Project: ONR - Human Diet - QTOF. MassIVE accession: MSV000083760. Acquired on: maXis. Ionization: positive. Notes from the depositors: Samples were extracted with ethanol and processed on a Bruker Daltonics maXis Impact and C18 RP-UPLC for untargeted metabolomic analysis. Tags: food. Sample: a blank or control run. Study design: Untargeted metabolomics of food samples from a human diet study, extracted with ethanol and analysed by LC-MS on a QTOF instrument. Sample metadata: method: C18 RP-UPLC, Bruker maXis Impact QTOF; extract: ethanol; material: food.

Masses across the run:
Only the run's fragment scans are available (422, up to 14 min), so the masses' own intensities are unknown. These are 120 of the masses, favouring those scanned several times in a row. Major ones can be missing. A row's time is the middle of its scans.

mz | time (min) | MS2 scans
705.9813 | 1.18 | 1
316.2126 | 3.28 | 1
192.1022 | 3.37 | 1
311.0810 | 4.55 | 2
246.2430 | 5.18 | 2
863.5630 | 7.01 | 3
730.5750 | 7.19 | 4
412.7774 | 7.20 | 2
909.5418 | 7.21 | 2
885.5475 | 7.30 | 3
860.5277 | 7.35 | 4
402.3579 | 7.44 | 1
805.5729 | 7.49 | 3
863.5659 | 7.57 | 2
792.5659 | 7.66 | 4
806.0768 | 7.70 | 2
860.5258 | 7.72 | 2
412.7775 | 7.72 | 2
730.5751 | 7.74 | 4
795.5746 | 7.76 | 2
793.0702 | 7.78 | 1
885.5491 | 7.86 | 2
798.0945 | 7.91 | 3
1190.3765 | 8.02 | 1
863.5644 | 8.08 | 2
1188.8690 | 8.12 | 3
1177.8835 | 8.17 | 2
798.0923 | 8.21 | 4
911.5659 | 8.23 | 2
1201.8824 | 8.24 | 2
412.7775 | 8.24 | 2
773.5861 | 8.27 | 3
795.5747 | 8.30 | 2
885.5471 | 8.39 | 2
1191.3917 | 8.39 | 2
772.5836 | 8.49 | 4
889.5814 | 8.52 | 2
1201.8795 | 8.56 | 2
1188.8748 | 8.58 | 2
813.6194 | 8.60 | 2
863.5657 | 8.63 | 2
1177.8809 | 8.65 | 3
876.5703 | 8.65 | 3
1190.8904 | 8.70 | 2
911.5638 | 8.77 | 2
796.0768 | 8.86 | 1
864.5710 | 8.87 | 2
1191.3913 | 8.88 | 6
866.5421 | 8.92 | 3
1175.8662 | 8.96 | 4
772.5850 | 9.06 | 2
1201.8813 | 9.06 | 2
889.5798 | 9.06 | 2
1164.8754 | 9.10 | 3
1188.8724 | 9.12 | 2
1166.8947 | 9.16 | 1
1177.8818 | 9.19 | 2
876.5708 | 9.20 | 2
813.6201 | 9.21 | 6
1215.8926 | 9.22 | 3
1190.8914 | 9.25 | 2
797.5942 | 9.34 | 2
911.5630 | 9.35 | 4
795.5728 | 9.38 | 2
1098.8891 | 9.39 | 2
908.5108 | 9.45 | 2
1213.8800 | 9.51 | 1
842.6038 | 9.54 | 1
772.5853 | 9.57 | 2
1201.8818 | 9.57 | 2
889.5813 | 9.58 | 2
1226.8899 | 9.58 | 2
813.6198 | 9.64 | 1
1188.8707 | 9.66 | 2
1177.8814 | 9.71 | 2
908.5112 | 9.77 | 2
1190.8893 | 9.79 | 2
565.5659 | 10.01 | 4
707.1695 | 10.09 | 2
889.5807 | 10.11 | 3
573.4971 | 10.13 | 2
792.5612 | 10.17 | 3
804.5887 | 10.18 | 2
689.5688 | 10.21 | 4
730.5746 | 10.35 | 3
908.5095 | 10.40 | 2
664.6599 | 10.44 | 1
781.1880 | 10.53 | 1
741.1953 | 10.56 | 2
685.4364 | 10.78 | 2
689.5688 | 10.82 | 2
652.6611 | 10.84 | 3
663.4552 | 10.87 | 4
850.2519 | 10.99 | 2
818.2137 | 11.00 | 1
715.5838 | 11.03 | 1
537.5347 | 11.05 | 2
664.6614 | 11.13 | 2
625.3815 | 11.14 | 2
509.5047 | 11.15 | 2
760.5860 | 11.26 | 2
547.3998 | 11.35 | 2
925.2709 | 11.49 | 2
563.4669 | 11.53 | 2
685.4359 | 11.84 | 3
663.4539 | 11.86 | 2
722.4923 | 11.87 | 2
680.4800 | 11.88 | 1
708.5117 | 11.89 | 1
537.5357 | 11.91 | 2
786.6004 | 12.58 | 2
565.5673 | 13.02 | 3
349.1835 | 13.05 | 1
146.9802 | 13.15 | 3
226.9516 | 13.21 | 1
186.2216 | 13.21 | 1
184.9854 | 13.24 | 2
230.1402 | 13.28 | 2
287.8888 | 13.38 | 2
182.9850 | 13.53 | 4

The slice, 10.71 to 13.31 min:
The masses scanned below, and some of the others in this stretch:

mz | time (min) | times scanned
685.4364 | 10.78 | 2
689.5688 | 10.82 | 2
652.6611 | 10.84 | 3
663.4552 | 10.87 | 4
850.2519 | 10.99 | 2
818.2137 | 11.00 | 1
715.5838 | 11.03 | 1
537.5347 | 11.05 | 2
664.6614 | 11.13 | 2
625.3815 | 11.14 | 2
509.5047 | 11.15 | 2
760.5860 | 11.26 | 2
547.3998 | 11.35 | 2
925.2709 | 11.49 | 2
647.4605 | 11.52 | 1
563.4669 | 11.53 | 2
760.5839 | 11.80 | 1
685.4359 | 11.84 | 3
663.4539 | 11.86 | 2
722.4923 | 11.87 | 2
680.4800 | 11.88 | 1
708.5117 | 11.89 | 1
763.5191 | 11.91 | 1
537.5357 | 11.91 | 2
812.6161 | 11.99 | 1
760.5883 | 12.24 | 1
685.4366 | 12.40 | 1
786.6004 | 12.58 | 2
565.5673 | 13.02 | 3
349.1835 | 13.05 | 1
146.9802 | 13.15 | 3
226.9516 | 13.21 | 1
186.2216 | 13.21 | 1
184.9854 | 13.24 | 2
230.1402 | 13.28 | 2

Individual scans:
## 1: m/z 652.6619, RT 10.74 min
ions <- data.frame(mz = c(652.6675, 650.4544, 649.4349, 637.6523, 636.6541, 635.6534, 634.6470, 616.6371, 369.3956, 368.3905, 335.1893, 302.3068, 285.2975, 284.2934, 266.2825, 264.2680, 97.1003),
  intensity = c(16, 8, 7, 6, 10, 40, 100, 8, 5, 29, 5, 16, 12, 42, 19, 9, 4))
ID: Ion formula C42H86NO3+; adduct and structure open.

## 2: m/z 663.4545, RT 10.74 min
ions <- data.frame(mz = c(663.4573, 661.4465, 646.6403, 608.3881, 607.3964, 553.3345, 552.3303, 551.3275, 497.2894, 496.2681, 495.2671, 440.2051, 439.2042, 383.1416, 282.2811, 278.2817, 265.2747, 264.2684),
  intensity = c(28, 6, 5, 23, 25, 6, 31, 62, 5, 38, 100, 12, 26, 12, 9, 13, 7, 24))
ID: [M+H]+, C42H63O4P, CC(C)(C)c1ccc(OP(=O)(Oc2ccc(C(C)(C)C)cc2C(C)(C)C)Oc2ccc(C(C)(C)C)cc2C(C)(C)C)c(C(C)(C)C)c1, Tris(2,4-di-tert-butylphenyl)phosphate [level 2].
Assigned peaks:
  383.1416 C22H24O4P+
  439.2042 C26H32O4P+
  495.2671 C30H40O4P+
  551.3275 C34H48O4P+
  663.4573 precursor

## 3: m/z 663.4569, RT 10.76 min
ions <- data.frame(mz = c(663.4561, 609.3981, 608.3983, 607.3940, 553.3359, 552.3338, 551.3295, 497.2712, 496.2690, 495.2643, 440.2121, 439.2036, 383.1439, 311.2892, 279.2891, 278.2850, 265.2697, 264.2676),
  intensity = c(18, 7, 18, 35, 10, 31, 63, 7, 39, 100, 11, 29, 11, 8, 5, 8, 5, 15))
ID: Ion formula C42H64O4P+; adduct and structure open.

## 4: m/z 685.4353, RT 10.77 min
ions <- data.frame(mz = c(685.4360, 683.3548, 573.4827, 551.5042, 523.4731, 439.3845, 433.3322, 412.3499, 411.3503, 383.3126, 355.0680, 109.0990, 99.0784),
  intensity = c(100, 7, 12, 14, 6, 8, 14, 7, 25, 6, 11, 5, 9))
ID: Ion formula C42H63NaO4P+; adduct and structure open. Another ion of the same compound would help confirm this.

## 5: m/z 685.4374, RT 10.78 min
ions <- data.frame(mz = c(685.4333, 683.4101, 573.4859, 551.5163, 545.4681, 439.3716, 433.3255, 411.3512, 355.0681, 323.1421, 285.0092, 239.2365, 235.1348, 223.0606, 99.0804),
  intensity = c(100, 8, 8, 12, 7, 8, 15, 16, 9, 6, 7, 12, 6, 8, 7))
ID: Ion formula C42H63NaO4P+; adduct and structure open. Another ion of the same compound would help confirm this.

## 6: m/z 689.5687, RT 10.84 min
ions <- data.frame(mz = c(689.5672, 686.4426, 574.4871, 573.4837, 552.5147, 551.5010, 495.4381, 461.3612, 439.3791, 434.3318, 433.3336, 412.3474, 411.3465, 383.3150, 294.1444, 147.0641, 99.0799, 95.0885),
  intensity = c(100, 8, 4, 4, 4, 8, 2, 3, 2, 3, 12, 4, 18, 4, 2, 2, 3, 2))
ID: Best ion formula, uncertain: C41H78NaO6+.
Assigned peaks:
  99.0799 C6H11O+
  383.3150 C23H43O4+
  411.3465 C25H47O4+
  439.3791 C27H51O4+
  461.3612 C27H50NaO4+
  495.4381 C29H60NaO4+
  551.5010 C33H68NaO4+
  573.4837 C35H66NaO4+
  689.5672 precursor

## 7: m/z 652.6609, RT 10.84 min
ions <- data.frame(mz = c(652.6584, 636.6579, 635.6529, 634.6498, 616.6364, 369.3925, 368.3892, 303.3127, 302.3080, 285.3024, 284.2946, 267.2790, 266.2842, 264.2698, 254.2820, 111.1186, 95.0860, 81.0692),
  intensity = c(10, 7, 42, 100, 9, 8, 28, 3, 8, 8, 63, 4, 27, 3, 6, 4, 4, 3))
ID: [M+H]+ of Cer 42:0;O2, C42H85NO3; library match, given at the level the spectrum supports. Only the total of carbons and double bonds is known.
Assigned peaks:
  95.0860 C7H11+
  266.2842 C18H36N+
  284.2946 C18H38NO+
  368.3892 C24H50NO+
  634.6498 C42H84NO2+ (H2O lost)
  652.6584 precursor

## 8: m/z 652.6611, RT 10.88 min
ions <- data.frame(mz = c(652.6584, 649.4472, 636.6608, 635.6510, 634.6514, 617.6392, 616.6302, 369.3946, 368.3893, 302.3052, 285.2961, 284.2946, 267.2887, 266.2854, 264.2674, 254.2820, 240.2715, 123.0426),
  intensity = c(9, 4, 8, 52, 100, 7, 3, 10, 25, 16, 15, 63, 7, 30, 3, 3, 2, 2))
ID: [M+H]+ of Cer 42:0;O2, C42H85NO3; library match, given at the level the spectrum supports. Only the total of carbons and double bonds is known.
Assigned peaks:
  284.2946 C18H38NO+
  302.3052 C18H40NO2+
  368.3893 C24H50NO+
  634.6514 C42H84NO2+ (H2O lost)
  652.6584 precursor

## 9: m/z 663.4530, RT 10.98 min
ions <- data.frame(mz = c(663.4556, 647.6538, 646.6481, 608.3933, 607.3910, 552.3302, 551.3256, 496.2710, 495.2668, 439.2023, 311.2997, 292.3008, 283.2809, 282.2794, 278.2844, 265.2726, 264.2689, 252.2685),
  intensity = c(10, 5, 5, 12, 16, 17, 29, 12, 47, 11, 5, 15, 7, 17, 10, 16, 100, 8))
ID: Ion formula C42H64O4P+; adduct and structure open. This scan alone may not settle the call. Some main peaks are unassigned, so the spectrum may be mixed.

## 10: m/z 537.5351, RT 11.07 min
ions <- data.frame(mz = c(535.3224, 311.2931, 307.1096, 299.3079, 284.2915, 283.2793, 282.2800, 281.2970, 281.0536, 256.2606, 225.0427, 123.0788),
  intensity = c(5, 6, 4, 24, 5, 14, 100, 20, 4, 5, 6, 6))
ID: Best ion formula, uncertain: C34H69N2O2+. The call may need more than this one scan. (p = 0.53).
Possible structures for C34H68N2O2 [M+H]+ (probability):
  N-[2-(hexadecanoylamino)ethyl]hexadecanamide, CCCCCCCCCCCCCCCC(=O)NCCNC(=O)CCCCCCCCCCCCCCC (30%)
  other (70%)
Assigned peaks:
  282.2800 C18H36NO+

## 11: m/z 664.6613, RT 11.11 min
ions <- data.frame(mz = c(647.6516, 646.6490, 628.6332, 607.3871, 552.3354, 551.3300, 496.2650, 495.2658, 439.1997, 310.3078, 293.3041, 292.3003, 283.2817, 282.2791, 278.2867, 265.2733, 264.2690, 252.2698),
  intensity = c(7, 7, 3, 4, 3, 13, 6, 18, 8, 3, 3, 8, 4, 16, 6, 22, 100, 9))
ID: The fragments point to ceramide: Cer 18:1;O2/25:0, C43H85NO3, [M+H]+.
Assigned peaks:
  264.2690 C18H34N+
  282.2791 C18H36NO+
  292.3003 C20H38N+
  646.6490 C43H84NO2+ (H2O lost)

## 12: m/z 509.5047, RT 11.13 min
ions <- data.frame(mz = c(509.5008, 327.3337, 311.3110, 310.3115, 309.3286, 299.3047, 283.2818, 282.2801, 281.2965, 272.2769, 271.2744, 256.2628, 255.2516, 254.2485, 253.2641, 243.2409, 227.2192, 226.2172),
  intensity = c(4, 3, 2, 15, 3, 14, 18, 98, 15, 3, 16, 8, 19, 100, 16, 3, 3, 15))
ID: [M+H]+ of C32H64N2O2; a weak lead is N-[2-(tetradecanoylamino)ethyl]hexadecanamide, CCCCCCCCCCCCCCCC(=O)NCCNC(=O)CCCCCCCCCCCCC or something close to it. (p = 0.50).
Assigned peaks:
  226.2172 C14H28NO+
  253.2641 C16H33N2+
  254.2485 C16H32NO+
  256.2628 C16H34NO+
  271.2744 C16H35N2O+
  282.2801 C18H36NO+
  299.3047 C18H39N2O+
  509.5008 precursor

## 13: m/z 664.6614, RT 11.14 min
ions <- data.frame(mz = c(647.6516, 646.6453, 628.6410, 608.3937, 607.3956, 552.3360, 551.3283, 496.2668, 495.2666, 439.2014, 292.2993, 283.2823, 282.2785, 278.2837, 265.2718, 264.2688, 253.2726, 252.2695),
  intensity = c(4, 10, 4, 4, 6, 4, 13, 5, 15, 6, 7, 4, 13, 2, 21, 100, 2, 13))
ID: Cer 18:1;O2/25:0, C43H85NO3, [M+H]+; ceramide by its class-specific fragments. Double-bond positions are not determined.
Assigned peaks:
  252.2695 C17H34N+
  264.2688 C18H34N+
  282.2785 C18H36NO+
  292.2993 C20H38N+

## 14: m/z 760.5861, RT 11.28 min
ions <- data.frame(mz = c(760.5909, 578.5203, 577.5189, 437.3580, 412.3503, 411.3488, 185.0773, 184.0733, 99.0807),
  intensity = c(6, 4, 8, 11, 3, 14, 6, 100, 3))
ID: [M+H]+ of PC 34:1, C42H82NO8P (rule-based lipid annotation).
Assigned peaks:
  411.3488 C28H45NO+•
  577.5189 C37H69O4+
  760.5909 precursor

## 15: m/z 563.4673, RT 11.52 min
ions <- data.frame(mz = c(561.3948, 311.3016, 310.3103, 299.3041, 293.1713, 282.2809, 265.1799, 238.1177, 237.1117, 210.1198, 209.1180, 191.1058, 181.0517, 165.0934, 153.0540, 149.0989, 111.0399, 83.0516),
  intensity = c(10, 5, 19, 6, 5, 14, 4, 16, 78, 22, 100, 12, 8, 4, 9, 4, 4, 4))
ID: Best ion formula, uncertain: C35H63O5+. Another ion of the same compound would help confirm this. (p = 0.75).
Assigned peaks:
  153.0540 C8H9O3+
  191.1058 C12H15O2+
  209.1180 C12H17O3+
  237.1117 C13H17O4+
  265.1799 C16H25O3+

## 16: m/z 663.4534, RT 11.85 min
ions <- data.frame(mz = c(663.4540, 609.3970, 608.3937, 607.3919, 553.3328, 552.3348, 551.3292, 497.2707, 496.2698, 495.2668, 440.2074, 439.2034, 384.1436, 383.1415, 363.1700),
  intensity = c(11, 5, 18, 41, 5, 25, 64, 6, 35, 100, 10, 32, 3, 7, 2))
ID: Putatively Tris(2,4-di-tert-butylphenyl)phosphate (C42H63O4P, [M+H]+): CC(C)(C)c1cc(C(C)(C)C)ccc1OP(=O)(Oc1ccc(C(C)(C)C)cc1C(C)(C)C)Oc1ccc(C(C)(C)C)cc1C(C)(C)C.
Assigned peaks:
  383.1415 C22H24O4P+
  439.2034 C26H32O4P+
  495.2668 C30H40O4P+
  551.3292 C34H48O4P+
  607.3919 C38H56O4P+ (C4H8 lost)
  663.4540 precursor

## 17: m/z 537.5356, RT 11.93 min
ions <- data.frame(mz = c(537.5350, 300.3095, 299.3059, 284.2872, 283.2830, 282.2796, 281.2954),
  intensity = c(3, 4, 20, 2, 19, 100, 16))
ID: [M+H]+ of C34H68N2O2; a weak lead is N-[2-(hexadecanoylamino)ethyl]hexadecanamide, CCCCCCCCCCCCCCCC(=O)NCCNC(=O)CCCCCCCCCCCCCCC or something close to it. (p = 0.68).
Assigned peaks:
  281.2954 C18H37N2+
  282.2796 C18H36NO+
  299.3059 C18H39N2O+
  537.5350 precursor

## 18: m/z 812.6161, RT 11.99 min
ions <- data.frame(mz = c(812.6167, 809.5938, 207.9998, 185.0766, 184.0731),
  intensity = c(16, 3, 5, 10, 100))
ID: Likely formula C46H86NO8P ([M+H]+, ion C46H87NO8P+). (p = 0.95). Likely class: Glycerophospholipids.
Assigned peaks:
  207.9998 C5H7NO6P+
  812.6167 precursor

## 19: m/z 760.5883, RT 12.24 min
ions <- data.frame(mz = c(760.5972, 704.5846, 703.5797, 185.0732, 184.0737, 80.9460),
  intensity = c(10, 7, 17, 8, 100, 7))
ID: Level 3: PC 34:1 | C42H82NO8P | [M+H]+. Only the total of carbons and double bonds is known.

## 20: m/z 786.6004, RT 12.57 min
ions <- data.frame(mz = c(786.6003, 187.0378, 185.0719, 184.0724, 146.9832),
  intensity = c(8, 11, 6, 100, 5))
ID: Ion formula C44H85NO8P+; adduct and structure open. (p = 0.94)

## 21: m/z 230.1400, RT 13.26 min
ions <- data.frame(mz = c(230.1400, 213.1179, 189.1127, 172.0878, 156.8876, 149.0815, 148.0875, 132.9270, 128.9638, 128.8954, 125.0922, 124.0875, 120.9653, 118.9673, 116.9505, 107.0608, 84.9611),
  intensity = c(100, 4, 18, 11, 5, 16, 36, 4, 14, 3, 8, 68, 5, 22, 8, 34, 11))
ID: Ion formula C12H16N5+; adduct and structure open. (p = 1.00).
Assigned peaks:
  107.0608 C6H7N2+
  124.0875 C6H10N3+
  148.0875 C8H10N3+ (C4H6N2 lost)
  149.0815 C7H9N4+ (C5H7N lost)
  172.0878 C10H10N3+ (C2H6N2 lost)
  189.1127 C10H13N4+ (C2H3N lost)
  230.1400 precursor

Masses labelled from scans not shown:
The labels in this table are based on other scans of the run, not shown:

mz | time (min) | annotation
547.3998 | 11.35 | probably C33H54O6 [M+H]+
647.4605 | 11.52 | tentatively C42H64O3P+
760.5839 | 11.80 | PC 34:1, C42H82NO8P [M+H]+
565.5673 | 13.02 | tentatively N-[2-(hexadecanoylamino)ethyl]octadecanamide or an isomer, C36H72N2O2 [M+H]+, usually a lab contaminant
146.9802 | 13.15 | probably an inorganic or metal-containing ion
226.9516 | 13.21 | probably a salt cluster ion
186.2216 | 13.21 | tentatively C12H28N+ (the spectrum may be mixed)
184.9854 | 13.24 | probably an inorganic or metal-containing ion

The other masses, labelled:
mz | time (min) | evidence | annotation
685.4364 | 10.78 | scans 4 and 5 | probably C42H63NaO4P+
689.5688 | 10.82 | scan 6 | tentatively C41H78NaO6+
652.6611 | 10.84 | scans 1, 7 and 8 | putatively Cer 42:0;O2, C42H85NO3 [M+H]+
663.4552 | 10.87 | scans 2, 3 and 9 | putatively Tris(2,4-di-tert-butylphenyl)phosphate, C42H63O4P [M+H]+, usually a lab contaminant
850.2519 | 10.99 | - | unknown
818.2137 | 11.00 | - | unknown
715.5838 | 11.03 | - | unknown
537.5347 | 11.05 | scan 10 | tentatively C34H69N2O2+
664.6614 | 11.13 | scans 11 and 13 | Cer 18:1;O2/25:0, C43H85NO3 [M+H]+
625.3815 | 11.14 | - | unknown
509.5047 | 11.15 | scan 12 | tentatively N-[2-(tetradecanoylamino)ethyl]hexadecanamide or an isomer, C32H64N2O2 [M+H]+, usually a lab contaminant
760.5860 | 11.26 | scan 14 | PC 34:1, C42H82NO8P [M+H]+
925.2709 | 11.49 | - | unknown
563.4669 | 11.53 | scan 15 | tentatively C35H63O5+
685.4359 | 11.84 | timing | probably [M+Na]+ of the molecule that gives 663.4539 (putatively Tris(2,4-di-tert-butylphenyl)phosphate), usually a lab contaminant
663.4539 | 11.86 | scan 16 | putatively Tris(2,4-di-tert-butylphenyl)phosphate, C42H63O4P [M+H]+, usually a lab contaminant
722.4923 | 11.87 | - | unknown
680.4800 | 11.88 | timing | probably [M+NH4]+ of the molecule that gives 663.4539 (putatively Tris(2,4-di-tert-butylphenyl)phosphate), usually a lab contaminant
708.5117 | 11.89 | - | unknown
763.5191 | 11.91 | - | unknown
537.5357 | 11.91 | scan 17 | tentatively N-[2-(hexadecanoylamino)ethyl]hexadecanamide or an isomer, C34H68N2O2 [M+H]+, usually a lab contaminant
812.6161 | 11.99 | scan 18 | probably C46H86NO8P [M+H]+
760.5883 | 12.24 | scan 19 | PC 34:1, C42H82NO8P [M+H]+
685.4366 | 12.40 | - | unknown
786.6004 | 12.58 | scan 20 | C44H85NO8P+
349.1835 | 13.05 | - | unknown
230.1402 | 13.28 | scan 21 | C12H16N5+

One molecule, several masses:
- At 11.86 min, 3 masses probably come from one molecule, putatively Tris(2,4-di-tert-butylphenyl)phosphate (C42H63O4P), usually a lab contaminant: 663.4539 [M+H]+, 685.4359 [M+Na]+ and 680.4800 [M+NH4]+.